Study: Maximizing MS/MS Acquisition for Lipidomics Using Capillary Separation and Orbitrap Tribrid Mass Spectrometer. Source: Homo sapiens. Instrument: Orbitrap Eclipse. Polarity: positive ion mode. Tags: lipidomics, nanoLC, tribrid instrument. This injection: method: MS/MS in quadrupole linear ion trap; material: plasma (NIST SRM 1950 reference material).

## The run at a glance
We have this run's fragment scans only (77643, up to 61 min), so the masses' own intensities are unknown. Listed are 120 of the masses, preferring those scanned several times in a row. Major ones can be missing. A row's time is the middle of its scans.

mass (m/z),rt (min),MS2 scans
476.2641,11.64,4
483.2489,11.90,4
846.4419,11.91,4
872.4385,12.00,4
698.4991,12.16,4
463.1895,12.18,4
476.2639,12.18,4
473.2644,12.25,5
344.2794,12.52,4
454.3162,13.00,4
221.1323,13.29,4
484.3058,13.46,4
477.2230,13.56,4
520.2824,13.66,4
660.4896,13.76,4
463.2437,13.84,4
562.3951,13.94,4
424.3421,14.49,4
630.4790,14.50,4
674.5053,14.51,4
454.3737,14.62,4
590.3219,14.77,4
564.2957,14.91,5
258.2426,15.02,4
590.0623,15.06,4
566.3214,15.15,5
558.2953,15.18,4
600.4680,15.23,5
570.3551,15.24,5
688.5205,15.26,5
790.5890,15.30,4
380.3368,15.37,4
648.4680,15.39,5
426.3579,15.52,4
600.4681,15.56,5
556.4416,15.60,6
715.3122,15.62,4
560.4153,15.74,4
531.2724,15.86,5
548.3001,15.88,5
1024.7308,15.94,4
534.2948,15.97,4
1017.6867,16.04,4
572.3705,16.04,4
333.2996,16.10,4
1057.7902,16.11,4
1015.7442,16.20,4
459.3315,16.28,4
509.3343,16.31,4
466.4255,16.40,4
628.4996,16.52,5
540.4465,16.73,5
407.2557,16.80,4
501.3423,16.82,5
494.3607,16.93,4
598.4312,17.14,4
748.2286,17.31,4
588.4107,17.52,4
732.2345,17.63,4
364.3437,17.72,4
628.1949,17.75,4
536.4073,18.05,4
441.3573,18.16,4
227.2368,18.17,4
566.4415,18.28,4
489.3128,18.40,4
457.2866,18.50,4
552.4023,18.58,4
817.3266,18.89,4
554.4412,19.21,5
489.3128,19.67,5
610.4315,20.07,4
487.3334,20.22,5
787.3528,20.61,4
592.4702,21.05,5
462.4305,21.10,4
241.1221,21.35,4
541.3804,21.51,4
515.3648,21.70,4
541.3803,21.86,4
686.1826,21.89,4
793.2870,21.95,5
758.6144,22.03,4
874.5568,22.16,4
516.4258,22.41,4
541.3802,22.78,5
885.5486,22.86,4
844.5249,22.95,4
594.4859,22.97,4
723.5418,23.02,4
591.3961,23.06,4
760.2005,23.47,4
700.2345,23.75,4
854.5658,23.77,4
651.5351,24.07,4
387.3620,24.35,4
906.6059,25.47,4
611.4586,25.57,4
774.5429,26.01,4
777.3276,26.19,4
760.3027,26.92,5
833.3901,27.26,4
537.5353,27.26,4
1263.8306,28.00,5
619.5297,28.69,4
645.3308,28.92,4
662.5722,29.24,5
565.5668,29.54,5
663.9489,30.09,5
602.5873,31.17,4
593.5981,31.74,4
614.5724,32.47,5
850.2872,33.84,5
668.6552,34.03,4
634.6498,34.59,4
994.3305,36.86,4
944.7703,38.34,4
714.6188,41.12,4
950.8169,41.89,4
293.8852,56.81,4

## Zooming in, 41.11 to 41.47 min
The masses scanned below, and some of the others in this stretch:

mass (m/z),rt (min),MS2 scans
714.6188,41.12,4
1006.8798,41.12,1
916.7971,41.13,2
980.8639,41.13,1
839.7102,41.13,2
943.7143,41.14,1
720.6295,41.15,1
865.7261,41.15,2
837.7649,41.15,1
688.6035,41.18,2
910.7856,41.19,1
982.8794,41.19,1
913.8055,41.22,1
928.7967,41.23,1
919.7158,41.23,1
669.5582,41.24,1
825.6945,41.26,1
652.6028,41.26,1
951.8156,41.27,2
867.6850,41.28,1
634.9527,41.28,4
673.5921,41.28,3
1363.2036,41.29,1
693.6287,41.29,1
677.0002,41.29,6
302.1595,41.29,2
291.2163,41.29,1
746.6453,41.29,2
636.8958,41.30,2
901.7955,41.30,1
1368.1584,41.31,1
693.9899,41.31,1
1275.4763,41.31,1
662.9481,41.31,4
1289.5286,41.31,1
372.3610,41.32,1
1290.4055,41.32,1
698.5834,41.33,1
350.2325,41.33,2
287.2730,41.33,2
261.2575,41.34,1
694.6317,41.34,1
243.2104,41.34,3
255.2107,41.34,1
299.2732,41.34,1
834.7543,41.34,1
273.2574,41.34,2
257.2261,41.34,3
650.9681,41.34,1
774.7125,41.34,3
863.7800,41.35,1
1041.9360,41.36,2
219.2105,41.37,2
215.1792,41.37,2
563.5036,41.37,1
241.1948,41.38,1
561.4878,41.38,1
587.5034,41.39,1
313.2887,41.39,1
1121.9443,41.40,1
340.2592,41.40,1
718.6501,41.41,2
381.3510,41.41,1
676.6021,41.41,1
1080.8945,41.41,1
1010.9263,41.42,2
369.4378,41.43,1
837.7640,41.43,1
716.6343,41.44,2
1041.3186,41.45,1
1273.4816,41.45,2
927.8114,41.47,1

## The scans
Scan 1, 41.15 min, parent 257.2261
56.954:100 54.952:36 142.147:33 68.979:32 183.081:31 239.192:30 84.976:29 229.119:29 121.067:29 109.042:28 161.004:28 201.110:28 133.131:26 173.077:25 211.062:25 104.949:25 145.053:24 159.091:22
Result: No formula scored well. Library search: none.

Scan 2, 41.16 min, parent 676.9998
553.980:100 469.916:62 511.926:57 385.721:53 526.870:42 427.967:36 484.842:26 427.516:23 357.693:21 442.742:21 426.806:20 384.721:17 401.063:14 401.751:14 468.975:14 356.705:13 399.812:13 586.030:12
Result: Likely inorganic or metal-containing ion.

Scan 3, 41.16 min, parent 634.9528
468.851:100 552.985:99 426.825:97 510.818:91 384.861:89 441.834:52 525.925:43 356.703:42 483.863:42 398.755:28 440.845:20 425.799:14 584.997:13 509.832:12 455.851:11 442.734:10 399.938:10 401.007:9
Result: Likely inorganic or metal-containing ion.

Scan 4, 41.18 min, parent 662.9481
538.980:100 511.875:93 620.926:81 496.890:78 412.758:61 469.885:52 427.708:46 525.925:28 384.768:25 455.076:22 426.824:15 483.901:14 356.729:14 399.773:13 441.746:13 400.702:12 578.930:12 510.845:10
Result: Likely inorganic or metal-containing ion.

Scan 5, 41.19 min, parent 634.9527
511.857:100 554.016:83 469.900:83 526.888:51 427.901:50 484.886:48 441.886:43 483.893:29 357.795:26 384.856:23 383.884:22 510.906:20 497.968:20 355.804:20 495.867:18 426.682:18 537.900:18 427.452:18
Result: Likely inorganic or metal-containing ion.

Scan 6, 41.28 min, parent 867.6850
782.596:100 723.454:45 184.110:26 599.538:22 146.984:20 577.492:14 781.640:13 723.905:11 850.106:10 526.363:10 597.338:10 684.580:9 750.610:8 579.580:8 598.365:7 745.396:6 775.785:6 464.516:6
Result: Ion formula probably C53H96KO6+. This ion alone may not settle the call.

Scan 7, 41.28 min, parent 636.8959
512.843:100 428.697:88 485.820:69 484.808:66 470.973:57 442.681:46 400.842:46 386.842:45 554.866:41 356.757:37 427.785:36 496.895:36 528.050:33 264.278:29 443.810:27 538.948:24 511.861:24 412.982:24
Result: Likely inorganic or metal-containing ion.

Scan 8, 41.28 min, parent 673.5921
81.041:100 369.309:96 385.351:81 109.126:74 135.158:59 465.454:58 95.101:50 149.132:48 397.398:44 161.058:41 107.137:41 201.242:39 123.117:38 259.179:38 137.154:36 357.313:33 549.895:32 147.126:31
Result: Composition C47H77O2+; not identified further. This scan alone may not settle the call. Much of the strong signal is not assigned to this ion.

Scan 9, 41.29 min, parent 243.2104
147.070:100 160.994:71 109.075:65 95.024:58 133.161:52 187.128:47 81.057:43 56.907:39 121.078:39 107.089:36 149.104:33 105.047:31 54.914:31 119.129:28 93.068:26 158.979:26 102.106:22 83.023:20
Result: No formula scored well. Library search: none.

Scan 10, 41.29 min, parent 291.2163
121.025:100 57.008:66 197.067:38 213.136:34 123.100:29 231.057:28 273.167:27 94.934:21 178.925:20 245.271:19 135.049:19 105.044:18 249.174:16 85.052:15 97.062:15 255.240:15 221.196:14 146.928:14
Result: Mass differences fit HCl to 255.240. No formula scored well. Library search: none.

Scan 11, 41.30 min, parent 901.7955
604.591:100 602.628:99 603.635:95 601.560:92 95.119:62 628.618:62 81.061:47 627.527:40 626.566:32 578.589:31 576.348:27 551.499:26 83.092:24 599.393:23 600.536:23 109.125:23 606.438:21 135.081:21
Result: Ion formula probably C56H105N2O6+. This ion alone may not settle the call.

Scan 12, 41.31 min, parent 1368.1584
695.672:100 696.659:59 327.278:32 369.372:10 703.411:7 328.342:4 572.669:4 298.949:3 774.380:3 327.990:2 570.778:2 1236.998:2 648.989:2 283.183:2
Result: Ion formula probably C94H152NaO4+. This ion alone may not settle the call. Much of the strong signal is not assigned to this ion.

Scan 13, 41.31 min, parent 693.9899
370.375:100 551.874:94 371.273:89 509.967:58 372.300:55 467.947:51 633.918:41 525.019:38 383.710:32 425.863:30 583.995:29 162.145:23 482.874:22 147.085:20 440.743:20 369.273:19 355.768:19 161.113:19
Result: No formula scored well. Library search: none.

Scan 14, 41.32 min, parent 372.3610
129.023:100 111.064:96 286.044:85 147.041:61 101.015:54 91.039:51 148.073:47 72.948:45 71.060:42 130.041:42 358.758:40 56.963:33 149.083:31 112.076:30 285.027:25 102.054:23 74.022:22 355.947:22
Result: No formula scored well. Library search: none.

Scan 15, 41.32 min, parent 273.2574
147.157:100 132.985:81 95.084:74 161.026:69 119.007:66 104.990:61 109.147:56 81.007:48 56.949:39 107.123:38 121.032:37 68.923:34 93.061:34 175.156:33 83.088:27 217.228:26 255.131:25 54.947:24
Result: Composition C20H33+; not identified further. This scan alone may not settle the call. Much of the strong signal is not assigned to this ion.

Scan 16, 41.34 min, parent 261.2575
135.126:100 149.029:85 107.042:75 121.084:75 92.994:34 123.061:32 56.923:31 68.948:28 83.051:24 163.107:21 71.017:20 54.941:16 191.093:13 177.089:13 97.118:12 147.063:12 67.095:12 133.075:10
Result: No formula scored well. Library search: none.

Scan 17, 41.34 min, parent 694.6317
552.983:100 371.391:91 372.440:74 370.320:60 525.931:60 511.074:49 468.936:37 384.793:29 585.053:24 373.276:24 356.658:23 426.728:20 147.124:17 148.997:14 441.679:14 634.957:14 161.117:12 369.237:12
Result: No formula scored well. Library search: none.

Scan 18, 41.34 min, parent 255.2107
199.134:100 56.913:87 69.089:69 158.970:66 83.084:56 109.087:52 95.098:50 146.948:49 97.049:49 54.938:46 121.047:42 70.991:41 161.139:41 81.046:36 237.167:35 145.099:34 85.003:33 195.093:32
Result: No formula scored well. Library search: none.

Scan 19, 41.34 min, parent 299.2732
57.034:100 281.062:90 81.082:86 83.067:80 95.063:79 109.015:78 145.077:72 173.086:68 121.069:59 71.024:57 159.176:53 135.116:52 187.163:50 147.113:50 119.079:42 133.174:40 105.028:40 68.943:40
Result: No formula scored well. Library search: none.

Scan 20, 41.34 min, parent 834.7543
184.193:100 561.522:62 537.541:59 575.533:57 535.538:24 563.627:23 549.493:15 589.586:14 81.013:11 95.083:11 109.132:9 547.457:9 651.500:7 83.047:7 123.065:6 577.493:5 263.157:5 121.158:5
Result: Ion formula probably C52H100NO6+. Much of the strong signal is not assigned to this ion.

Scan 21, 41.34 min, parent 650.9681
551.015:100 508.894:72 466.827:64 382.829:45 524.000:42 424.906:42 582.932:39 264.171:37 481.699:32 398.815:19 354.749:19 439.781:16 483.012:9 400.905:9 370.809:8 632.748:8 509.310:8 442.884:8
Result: Likely inorganic or metal-containing ion.

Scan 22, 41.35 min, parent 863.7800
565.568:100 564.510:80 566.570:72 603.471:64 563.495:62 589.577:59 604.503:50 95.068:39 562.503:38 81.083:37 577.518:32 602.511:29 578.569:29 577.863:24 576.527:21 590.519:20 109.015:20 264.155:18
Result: Ion formula probably C53H103N2O6+. This ion alone may not settle the call.

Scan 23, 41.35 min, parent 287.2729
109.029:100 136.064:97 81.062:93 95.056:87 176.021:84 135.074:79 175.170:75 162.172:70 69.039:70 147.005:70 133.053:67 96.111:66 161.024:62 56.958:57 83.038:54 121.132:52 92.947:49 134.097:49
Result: Composition C21H35+; not identified further. This scan alone may not settle the call. Much of the strong signal is not assigned to this ion.

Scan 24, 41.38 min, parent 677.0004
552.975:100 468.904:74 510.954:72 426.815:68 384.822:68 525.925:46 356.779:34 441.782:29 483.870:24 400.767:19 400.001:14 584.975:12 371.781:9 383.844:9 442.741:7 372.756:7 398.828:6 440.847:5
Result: Likely inorganic or metal-containing ion.

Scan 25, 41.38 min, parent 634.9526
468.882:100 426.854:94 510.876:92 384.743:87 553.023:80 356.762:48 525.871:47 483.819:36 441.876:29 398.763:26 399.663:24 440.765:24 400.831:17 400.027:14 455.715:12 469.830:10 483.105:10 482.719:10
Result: Likely inorganic or metal-containing ion.

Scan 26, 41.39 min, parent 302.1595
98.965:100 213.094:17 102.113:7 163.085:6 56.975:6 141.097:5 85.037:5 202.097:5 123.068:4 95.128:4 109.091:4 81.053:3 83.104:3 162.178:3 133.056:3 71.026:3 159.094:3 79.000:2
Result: Composition C14H24NO6+; not identified further. This scan alone may not settle the call. Much of the strong signal is not assigned to this ion.

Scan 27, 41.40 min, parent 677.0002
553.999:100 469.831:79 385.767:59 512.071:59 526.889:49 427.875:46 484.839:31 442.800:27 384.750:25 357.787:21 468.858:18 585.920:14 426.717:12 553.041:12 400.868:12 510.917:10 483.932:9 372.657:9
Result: Likely inorganic or metal-containing ion.

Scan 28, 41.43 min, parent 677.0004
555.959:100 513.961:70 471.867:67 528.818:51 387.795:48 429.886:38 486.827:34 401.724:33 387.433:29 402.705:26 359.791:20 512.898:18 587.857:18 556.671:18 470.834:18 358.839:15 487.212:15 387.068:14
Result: Likely inorganic or metal-containing ion.

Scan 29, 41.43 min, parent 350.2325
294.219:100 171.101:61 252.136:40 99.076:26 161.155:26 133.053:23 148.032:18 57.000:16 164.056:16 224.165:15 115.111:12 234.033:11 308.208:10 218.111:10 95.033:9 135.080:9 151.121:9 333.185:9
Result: Ion formula probably C20H32NO4+.

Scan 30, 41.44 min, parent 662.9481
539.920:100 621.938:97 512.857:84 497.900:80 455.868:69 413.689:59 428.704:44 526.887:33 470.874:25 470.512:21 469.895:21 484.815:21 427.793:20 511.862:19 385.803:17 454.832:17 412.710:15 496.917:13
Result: Likely inorganic or metal-containing ion.

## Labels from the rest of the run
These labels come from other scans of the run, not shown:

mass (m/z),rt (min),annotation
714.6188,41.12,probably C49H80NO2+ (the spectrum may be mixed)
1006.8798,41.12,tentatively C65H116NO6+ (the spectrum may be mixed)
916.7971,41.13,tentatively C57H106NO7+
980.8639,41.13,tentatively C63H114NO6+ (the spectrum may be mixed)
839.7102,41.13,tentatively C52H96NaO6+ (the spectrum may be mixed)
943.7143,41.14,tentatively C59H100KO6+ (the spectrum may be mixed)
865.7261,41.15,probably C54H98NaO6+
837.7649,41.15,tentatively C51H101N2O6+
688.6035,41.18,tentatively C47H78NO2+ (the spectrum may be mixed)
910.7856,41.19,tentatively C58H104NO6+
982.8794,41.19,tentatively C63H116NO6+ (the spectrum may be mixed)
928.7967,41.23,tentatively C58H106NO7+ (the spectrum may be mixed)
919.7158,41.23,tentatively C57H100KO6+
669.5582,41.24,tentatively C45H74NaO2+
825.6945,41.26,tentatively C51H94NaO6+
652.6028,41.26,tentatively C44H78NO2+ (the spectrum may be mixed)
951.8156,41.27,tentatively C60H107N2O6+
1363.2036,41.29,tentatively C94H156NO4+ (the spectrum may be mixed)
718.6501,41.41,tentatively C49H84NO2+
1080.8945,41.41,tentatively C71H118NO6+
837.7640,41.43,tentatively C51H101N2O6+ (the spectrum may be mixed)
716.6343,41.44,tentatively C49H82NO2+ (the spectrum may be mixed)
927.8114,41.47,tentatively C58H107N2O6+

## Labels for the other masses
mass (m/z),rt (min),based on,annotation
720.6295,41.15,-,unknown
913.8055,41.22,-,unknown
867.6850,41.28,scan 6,tentatively C53H96KO6+
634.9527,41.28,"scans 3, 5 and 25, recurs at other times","probably an inorganic or metal-containing ion (perhaps background, or a peak's tail)"
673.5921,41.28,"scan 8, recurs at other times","probably C47H77O2+ (the spectrum may be mixed) (perhaps background, or a peak's tail)"
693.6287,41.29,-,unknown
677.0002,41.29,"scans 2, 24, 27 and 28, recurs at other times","probably an inorganic or metal-containing ion (perhaps background, or a peak's tail)"
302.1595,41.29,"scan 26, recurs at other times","probably C14H24NO6+ (the spectrum may be mixed) (perhaps background, or a peak's tail)"
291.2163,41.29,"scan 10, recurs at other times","unknown (perhaps background, or a peak's tail)"
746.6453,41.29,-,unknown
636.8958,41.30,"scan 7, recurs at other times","probably an inorganic or metal-containing ion (perhaps background, or a peak's tail)"
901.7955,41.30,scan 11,tentatively C56H105N2O6+
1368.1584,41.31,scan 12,tentatively C94H152NaO4+ (the spectrum may be mixed)
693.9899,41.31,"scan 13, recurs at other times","unknown (perhaps background, or a peak's tail)"
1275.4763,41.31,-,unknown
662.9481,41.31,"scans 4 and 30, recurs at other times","probably an inorganic or metal-containing ion (perhaps background, or a peak's tail)"
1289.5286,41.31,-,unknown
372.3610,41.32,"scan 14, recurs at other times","unknown (perhaps background, or a peak's tail)"
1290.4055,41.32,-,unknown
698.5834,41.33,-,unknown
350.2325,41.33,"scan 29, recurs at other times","tentatively C20H32NO4+ (perhaps background, or a peak's tail)"
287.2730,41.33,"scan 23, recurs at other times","probably C21H35+ (the spectrum may be mixed) (perhaps background, or a peak's tail)"
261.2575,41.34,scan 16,unknown
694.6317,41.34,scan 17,unknown
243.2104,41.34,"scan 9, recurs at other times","unknown (perhaps background, or a peak's tail)"
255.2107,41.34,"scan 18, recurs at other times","unknown (perhaps background, or a peak's tail)"
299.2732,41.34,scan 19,unknown
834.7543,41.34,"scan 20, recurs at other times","tentatively C52H100NO6+ (the spectrum may be mixed) (perhaps background, or a peak's tail)"
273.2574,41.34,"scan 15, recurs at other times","probably C20H33+ (the spectrum may be mixed) (perhaps background, or a peak's tail)"
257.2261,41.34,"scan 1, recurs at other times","unknown (perhaps background, or a peak's tail)"
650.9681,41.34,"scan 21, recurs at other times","probably an inorganic or metal-containing ion (perhaps background, or a peak's tail)"
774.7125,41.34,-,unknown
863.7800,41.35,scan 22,tentatively C53H103N2O6+
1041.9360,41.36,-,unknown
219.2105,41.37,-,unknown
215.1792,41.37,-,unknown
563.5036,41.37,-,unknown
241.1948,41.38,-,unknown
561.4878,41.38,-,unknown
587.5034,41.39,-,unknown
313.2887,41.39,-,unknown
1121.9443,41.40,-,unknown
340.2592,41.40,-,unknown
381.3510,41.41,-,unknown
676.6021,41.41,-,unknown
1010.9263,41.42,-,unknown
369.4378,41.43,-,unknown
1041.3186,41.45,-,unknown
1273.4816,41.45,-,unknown